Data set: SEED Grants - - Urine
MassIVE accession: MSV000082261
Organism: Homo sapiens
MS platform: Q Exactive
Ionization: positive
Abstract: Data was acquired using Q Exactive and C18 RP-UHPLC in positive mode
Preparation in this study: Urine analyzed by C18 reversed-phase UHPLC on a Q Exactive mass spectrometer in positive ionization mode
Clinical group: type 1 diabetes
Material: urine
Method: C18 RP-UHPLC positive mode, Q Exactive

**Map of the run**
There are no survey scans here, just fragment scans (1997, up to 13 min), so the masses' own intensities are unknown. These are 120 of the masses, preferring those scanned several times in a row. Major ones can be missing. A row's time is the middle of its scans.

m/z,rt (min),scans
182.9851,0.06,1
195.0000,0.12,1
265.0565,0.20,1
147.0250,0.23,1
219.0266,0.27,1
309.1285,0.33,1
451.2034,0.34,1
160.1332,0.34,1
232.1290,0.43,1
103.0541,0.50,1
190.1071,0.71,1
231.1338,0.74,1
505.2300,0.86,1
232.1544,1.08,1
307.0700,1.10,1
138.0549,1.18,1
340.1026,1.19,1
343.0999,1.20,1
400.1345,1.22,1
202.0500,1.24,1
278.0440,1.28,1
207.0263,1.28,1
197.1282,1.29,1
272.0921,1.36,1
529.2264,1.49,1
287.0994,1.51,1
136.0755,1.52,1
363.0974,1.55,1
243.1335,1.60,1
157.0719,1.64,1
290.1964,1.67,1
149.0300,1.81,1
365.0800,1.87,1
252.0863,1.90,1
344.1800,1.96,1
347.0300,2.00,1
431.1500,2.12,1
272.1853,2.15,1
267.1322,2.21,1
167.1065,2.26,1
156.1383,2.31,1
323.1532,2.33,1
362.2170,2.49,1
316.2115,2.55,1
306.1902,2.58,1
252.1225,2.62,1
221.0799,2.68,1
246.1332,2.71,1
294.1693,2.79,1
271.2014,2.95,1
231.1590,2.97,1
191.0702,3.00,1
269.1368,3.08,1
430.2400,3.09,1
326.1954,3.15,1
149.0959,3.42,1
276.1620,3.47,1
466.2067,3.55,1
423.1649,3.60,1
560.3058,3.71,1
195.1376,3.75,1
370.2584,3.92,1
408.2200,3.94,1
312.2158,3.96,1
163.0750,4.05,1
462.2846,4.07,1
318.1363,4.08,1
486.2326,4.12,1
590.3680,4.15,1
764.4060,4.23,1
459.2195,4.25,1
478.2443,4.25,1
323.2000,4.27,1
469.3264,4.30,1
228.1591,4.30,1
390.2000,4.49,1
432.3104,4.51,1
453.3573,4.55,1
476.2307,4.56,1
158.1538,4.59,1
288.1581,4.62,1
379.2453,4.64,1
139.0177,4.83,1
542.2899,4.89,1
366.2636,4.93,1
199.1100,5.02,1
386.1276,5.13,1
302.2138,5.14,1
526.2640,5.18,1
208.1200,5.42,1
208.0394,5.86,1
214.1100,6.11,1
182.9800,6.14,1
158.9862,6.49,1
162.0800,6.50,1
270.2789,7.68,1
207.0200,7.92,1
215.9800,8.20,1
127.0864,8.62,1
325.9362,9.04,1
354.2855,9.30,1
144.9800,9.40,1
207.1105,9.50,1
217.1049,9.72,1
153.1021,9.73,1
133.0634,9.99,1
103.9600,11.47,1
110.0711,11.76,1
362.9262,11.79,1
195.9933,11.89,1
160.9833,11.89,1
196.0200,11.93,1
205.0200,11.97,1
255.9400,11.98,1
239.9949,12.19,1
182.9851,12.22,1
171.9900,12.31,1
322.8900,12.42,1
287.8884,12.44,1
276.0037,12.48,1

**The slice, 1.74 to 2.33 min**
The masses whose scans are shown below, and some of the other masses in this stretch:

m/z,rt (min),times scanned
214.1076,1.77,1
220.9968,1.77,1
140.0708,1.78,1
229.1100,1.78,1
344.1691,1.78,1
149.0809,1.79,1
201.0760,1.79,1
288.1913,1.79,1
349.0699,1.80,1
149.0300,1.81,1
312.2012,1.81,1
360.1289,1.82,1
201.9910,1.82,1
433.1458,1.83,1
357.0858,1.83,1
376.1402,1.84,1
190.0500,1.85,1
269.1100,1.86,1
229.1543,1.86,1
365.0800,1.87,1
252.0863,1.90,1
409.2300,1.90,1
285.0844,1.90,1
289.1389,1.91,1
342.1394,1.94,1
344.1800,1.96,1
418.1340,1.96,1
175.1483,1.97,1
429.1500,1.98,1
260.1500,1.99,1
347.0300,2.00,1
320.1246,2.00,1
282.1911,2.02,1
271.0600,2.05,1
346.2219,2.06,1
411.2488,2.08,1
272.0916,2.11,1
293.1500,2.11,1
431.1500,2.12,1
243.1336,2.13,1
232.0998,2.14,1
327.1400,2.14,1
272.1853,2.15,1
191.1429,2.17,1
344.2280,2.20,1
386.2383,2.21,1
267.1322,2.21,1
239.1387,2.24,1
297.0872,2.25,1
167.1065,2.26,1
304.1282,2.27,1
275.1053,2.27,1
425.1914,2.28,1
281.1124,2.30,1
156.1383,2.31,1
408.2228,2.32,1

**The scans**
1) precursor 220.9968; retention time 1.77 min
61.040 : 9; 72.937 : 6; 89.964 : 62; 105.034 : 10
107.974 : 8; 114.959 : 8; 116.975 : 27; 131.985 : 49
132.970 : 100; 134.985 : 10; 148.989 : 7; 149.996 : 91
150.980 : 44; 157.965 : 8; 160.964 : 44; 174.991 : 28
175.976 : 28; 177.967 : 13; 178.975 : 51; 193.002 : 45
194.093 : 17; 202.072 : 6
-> Reads as inorganic or metal-containing ion. (p = 0.80)

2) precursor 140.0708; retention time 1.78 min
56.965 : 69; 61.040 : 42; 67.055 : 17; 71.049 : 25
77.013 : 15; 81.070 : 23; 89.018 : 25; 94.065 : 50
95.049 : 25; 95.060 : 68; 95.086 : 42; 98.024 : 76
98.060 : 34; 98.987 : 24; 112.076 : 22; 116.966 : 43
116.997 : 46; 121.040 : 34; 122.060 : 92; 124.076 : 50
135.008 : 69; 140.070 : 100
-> The ion is C7H10NO2+.

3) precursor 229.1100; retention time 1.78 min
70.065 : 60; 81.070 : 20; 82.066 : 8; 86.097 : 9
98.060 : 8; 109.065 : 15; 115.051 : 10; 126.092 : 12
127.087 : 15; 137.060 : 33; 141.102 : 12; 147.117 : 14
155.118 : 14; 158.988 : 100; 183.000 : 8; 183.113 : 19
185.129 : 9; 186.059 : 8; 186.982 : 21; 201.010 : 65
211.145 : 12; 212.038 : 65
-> Low-mass fragments fit 155.118 C8H15N2O+, 147.117 C11H15+, 141.102 C7H13N2O+, 127.087 C6H11N2O+, 126.092 C7H12NO+, 109.065 C7H9O+, 98.060 C5H8NO+, 86.097 C5H12N+, 82.066 C5H8N+, 81.070 C6H9+, 70.065 C4H8N+. Often a marker: 70.065 (proline immonium); isomers are possible. Formula: undetermined. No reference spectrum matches.

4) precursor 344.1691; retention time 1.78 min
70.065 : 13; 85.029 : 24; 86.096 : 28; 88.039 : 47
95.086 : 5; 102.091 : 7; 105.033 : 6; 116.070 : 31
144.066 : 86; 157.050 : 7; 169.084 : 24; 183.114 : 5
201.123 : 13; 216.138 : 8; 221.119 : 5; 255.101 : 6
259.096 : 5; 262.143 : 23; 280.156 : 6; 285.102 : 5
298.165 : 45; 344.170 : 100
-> Likely formula C16H25NO7 ([M+H]+, ion C16H26NO7+). (p = 0.86). Likely class: Carboxylic acids and derivatives.
Annotated peaks:
- 70.065 = C4H8N+
- 85.029 = C4H5O2+
- 86.096 = C5H12N+
- 88.039 = C3H6NO2+
- 95.086 = C7H11+
- 102.091 = C5H12NO+
- 105.033 = C7H5O+
- 116.070 = C5H10NO2+
- 144.066 = C6H10NO3+
- 157.050 = C7H9O4+
- 216.138 = C14H18NO+
- 255.101 = C16H15O3+
- 259.096 = C15H15O4+
- 262.143 = C15H20NO3+
- 298.165 = C15H24NO5+ (CH2O2 lost)
- 344.170 = C16H26NO7+ precursor

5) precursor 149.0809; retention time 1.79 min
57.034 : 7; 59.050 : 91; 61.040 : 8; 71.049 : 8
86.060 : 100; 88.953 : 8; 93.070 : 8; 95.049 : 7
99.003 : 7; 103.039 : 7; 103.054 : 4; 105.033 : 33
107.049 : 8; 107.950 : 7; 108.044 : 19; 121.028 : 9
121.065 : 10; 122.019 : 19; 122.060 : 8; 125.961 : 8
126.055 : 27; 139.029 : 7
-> Likely formula C6H12O4 ([M+H]+, ion C6H13O4+).

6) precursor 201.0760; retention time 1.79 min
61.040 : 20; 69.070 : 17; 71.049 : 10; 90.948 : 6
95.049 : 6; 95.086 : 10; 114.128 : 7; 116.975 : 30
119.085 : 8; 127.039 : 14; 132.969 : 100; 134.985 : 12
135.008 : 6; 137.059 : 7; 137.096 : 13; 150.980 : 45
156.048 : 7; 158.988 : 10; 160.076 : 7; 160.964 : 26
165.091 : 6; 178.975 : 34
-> Ion formula probably C9H13O5+. Another ion of the same compound would help confirm this. Some main peaks are unassigned, so the spectrum may be mixed.

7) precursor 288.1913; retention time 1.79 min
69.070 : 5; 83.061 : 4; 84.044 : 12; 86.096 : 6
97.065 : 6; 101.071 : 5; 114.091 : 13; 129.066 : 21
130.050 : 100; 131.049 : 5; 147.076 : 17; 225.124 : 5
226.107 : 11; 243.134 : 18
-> Likely the lipid FA 8:1 amide of glutamine (C13H22N2O4, [M+NH4]+). (p = 0.80).
Annotated peaks:
- 69.070 = C5H9+
- 83.061 = C4H7N2+
- 84.044 = C4H6NO+
- 86.096 = C5H12N+
- 97.065 = C6H9O+
- 101.071 = C4H9N2O+
- 114.091 = C6H12NO+
- 129.066 = C5H9N2O2+
- 130.050 = C5H8NO3+
- 131.049 = C9H7O+
- 147.076 = C5H11N2O3+
- 225.124 = C11H17N2O3+
- 243.134 = C11H19N2O4+ (C2H7N lost)

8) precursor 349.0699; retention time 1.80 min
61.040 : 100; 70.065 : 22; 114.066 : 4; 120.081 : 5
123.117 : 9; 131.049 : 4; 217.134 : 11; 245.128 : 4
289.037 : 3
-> Low-mass fragments fit 123.117 C9H15+, 120.081 C8H10N+, 70.065 C4H8N+. Often a marker: 70.065 (proline immonium); isomers are possible. Formula candidates: C12H17N2O8S+ 0.39. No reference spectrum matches.

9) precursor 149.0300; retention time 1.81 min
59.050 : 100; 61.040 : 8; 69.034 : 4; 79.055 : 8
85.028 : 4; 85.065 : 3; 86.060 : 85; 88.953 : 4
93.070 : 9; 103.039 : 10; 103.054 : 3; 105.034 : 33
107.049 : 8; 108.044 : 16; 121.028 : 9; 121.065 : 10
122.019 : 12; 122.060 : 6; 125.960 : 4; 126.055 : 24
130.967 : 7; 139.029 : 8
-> Losses from the precursor: HCN to 122.019. Low-mass fragments fit 103.039 C4H7O3+. Formula: undetermined. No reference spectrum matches.

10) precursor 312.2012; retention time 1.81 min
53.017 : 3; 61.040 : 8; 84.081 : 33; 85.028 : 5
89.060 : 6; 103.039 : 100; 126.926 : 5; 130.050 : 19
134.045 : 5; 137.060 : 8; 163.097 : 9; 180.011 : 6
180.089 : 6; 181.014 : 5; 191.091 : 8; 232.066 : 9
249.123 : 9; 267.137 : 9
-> Low-mass fragments fit 103.039 C4H7O3+, 89.060 C4H9O2+, 85.028 C4H5O2+, 84.081 C5H10N+. Often a marker: 84.081 (lysine or pipecolate immonium); isomers are possible. Formula candidates: C13H30NO7+ 0.38. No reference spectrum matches.

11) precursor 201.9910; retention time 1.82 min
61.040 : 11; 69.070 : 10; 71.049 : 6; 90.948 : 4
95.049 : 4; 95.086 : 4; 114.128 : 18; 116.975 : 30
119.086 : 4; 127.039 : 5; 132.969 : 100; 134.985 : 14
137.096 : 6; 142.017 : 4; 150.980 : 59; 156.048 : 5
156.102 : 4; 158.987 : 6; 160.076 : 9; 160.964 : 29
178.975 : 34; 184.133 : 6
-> Reads as inorganic or metal-containing ion. (p = 0.80)

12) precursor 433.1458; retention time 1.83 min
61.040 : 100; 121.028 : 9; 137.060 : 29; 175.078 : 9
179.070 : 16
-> Formula candidates: C18H29N2O6S2+ 0.51. Top candidate: [M+H]+ of C18H28N2O6S2. If C18H29N2O6S2+: fragment formulas: 179.070 C10H11O3+, 175.078 C8H15O2S+, 137.060 C8H9O2+, 121.028 C7H5O2+. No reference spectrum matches.

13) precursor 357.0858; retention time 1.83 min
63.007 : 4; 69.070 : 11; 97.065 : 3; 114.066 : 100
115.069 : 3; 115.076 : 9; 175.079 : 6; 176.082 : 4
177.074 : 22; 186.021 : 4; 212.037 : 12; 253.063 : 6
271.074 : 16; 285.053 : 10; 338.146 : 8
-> Low-mass fragments fit 114.066 C4H8N3O+, 69.070 C5H9+. Formula candidates: C13H17N4O6S+ 0.34. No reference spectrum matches.

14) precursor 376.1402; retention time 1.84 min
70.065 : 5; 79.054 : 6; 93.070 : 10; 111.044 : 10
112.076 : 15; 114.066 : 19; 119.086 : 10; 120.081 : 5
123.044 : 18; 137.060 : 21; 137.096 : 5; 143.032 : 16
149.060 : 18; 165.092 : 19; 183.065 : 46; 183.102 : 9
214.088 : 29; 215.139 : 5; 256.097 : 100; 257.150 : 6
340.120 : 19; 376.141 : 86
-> Ion formula probably C14H27NNaO7S+. Another ion of the same compound would help confirm this. (p = 0.63).
Annotated peaks:
- 70.065 = C4H8N+
- 79.054 = C6H7+
- 93.070 = C7H9+
- 111.044 = C6H7O2+
- 112.076 = C6H10NO+
- 119.086 = C9H11+
- 120.081 = C8H10N+
- 123.044 = C7H7O2+
- 137.060 = C8H9O2+
- 137.096 = C9H13O+
- 143.032 = C4H8NaO4+
- 149.060 = C9H9O2+
- 165.092 = C10H13O2+
- 183.065 = C9H11O4+
- 183.102 = C10H15O3+
- 214.088 = C8H17NNaO2S+
- 256.097 = C10H19NNaO3S+
- 376.141 = C14H27NNaO7S+ precursor

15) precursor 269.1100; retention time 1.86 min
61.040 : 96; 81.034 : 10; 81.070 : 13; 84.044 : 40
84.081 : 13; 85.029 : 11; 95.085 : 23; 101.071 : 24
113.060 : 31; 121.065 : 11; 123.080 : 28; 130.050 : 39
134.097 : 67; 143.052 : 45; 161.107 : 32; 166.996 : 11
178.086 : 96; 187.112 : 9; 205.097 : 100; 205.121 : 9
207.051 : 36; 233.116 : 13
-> Low-mass fragments fit 130.050 C5H8NO3+, 113.060 C6H9O2+, 101.071 C4H9N2O+, 85.029 C4H5O2+, 84.081 C5H10N+, 84.044 C4H6NO+, 81.070 C6H9+, 81.034 C5H5O+. Often a marker: 84.044 (glutamate or glutamine fragment); isomers are possible. Formula: undetermined. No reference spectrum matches.

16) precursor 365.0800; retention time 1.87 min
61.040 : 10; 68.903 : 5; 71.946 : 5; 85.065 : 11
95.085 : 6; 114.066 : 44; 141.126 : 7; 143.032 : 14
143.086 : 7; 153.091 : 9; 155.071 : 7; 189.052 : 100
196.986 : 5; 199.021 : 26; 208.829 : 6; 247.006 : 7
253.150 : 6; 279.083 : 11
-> Low-mass fragments fit 155.071 C8H11O3+, 153.091 C9H13O2+, 143.086 C11H11+, 114.066 C4H8N3O+, 95.085 C7H11+, 85.065 C5H9O+. Formula: undetermined. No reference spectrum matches.

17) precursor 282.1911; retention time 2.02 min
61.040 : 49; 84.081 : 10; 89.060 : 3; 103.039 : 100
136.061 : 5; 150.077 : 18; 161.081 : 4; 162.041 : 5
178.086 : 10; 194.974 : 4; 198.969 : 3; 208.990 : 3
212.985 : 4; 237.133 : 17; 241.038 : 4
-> Likely formula C12H24O6 ([M+NH4]+, ion C12H28NO6+). (p = 0.89).
Annotated peaks:
- 103.039 = C4H7O3+
- 237.133 = C10H21O6+ (C2H7N lost)

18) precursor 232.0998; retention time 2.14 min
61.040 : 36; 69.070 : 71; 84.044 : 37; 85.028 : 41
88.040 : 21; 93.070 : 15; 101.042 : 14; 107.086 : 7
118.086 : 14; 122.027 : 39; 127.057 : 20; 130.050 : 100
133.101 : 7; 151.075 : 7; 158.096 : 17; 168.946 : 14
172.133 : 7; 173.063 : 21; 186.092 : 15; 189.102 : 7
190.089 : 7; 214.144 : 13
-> Likely formula C10H17NO3S ([M+H]+, ion C10H18NO3S+). (p = 0.75). Likely class: Carboxylic acids and derivatives.
Annotated peaks:
- 69.070 = C5H9+
- 84.044 = C4H6NO+
- 85.028 = C4H5O2+
- 88.040 = C3H6NO2+
- 93.070 = C7H9+
- 101.042 = C5H9S+
- 107.086 = C8H11+
- 118.086 = C5H12NO2+
- 122.027 = C3H8NO2S+
- 127.057 = C7H11S+
- 130.050 = C5H8NO3+
- 133.101 = C10H13+
- 151.075 = C9H11O2+
- 172.133 = C9H18NO2+ (COS lost)
- 173.063 = C8H13O2S+ (C2H5NO lost)
- 190.089 = C8H16NO2S+ (C2H2O lost)

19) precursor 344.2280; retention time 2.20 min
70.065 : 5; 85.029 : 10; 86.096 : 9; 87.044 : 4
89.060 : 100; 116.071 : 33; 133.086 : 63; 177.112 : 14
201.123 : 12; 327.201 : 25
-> The ion is C14H34NO8+. (p = 1.00). Likely class: Organooxygen compounds.
Annotated peaks:
- 85.029 = C4H5O2+
- 89.060 = C4H9O2+
- 133.086 = C6H13O3+
- 177.112 = C8H17O4+
- 327.201 = C14H31O8+ (NH3 lost)

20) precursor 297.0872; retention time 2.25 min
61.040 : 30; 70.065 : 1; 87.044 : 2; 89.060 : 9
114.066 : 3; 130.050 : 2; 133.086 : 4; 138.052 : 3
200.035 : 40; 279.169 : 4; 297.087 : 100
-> Likely formula C11H18N2O4S ([M+Na]+, ion C11H18N2NaO4S+). (p = 0.93). Likely class: Carboxylic acids and derivatives. Another ion of the same compound would help confirm this.
Annotated peaks:
- 89.060 = C4H9O2+
- 133.086 = C6H13O3+
- 138.052 = C5H9NNaO2+
- 200.035 = C6H11NNaO3S+ (C5H7NO lost)
- 297.087 = C11H18N2NaO4S+ precursor

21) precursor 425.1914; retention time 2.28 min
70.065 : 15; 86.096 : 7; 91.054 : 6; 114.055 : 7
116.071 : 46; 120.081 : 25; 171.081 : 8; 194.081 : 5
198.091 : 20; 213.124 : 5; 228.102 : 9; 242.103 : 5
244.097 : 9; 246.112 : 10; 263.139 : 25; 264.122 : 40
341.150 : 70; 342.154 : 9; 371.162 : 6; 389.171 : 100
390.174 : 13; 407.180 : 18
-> Likely formula C20H28N2O8 ([M+H]+, ion C20H29N2O8+). (p = 0.95). Likely class: Carboxylic acids and derivatives.
Ranked candidates for C20H28N2O8 [M+H]+:
- O=C(CNC(Cc1ccccc1)C(=O)N1CCCC1C(=O)O)C(O)C(O)C(O)CO (in silico): 0.13
- O=C(O)C1CCCN1C(=O)C(Cc1ccccc1)NCC1(O)OC(CO)C(O)C1O (in silico): 0.04
- other: 0.83
Annotated peaks:
- 70.065 = C4H8N+
- 86.096 = C5H12N+
- 91.054 = C7H7+
- 114.055 = C5H8NO2+
- 116.071 = C5H10NO2+
- 120.081 = C8H10N+
- 171.081 = C12H11O+
- 194.081 = C10H12NO3+
- 198.091 = C13H12NO+
- 213.124 = C10H17N2O3+
- 228.102 = C14H14NO2+
- 242.103 = C11H16NO5+
- 244.097 = C14H14NO3+
- 246.112 = C14H16NO3+
- 263.139 = C14H19N2O3+
- 264.122 = C14H18NO4+
- 341.150 = C19H21N2O4+
- 389.171 = C20H25N2O6+ (2 H2O lost)
- 407.180 = C20H27N2O7+ (H2O lost)

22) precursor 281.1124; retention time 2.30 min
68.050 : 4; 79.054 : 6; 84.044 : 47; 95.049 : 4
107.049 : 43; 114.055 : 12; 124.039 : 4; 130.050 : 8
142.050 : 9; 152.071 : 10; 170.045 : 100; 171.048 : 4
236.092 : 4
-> Likely formula C13H16N2O5 ([M+H]+, ion C13H17N2O5+). (p = 0.97). Likely class: Carboxylic acids and derivatives.
Ranked candidates for C13H16N2O5 [M+H]+:
- 5-amino-5-oxo-2-[(2-phenoxyacetyl)amino]pentanoic acid, NC(=O)CCC(NC(=O)COc1ccccc1)C(=O)O (in silico): 0.22
- other: 0.78
Annotated peaks:
- 68.050 = C4H6N+
- 79.054 = C6H7+
- 84.044 = C4H6NO+
- 107.049 = C7H7O+
- 114.055 = C5H8NO2+
- 130.050 = C5H8NO3+
- 142.050 = C6H8NO3+
- 152.071 = C8H10NO2+
- 170.045 = C7H8NO4+

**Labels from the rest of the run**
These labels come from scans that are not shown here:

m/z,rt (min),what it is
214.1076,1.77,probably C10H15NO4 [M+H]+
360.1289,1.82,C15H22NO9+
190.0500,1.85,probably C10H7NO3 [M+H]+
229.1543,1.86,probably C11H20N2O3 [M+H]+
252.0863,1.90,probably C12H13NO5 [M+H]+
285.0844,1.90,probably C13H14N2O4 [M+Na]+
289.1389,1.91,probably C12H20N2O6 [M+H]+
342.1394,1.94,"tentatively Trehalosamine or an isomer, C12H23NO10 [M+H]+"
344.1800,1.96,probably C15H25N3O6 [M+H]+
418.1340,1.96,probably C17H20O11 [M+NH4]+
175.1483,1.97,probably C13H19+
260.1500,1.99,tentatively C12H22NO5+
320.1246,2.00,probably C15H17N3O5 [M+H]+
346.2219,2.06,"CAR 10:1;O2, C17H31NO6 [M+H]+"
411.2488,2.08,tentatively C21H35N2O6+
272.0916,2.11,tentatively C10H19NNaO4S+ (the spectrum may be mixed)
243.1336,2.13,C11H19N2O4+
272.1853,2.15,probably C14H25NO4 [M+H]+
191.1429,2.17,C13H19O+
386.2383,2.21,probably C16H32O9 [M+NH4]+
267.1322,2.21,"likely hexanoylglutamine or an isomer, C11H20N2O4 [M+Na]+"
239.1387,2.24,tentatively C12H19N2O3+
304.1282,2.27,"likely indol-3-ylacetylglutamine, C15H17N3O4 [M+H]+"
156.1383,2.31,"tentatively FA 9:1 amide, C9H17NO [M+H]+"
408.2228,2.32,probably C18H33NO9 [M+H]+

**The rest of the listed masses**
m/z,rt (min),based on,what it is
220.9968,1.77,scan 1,probably an inorganic or metal-containing ion
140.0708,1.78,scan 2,probably C7H10NO2+
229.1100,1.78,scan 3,unlabelled
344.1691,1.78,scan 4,probably C16H25NO7 [M+H]+
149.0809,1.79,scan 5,probably C6H12O4 [M+H]+
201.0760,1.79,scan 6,tentatively C9H13O5+ (the spectrum may be mixed)
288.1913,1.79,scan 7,"likely FA 8:1 amide of glutamine, C13H22N2O4 [M+NH4]+"
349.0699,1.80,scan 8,unlabelled
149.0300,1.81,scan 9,unlabelled
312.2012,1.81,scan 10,unlabelled
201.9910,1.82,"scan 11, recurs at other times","probably an inorganic or metal-containing ion (perhaps background, or a peak's tail)"
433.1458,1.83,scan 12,unlabelled
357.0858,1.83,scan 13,unlabelled
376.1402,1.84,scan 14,tentatively C14H27NNaO7S+
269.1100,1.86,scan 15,unlabelled
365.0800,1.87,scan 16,unlabelled
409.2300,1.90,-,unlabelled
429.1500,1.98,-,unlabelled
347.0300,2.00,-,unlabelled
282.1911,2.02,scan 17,probably C12H24O6 [M+NH4]+
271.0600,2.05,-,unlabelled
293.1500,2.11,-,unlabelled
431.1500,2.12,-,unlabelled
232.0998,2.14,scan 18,probably C10H17NO3S [M+H]+
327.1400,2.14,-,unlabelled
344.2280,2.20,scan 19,C14H34NO8+
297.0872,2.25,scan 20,probably C11H18N2O4S [M+Na]+
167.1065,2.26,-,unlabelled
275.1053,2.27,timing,probably [M+H]+ of the molecule that gives 297.0872 (C11H18N2O4S)
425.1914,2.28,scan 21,probably C20H28N2O8 [M+H]+
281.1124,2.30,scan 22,probably C13H16N2O5 [M+H]+

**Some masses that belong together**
- At 2.25 min, 2 masses probably come from one molecule, C11H18N2O4S: 297.0872 [M+Na]+ and 275.1053 [M+H]+.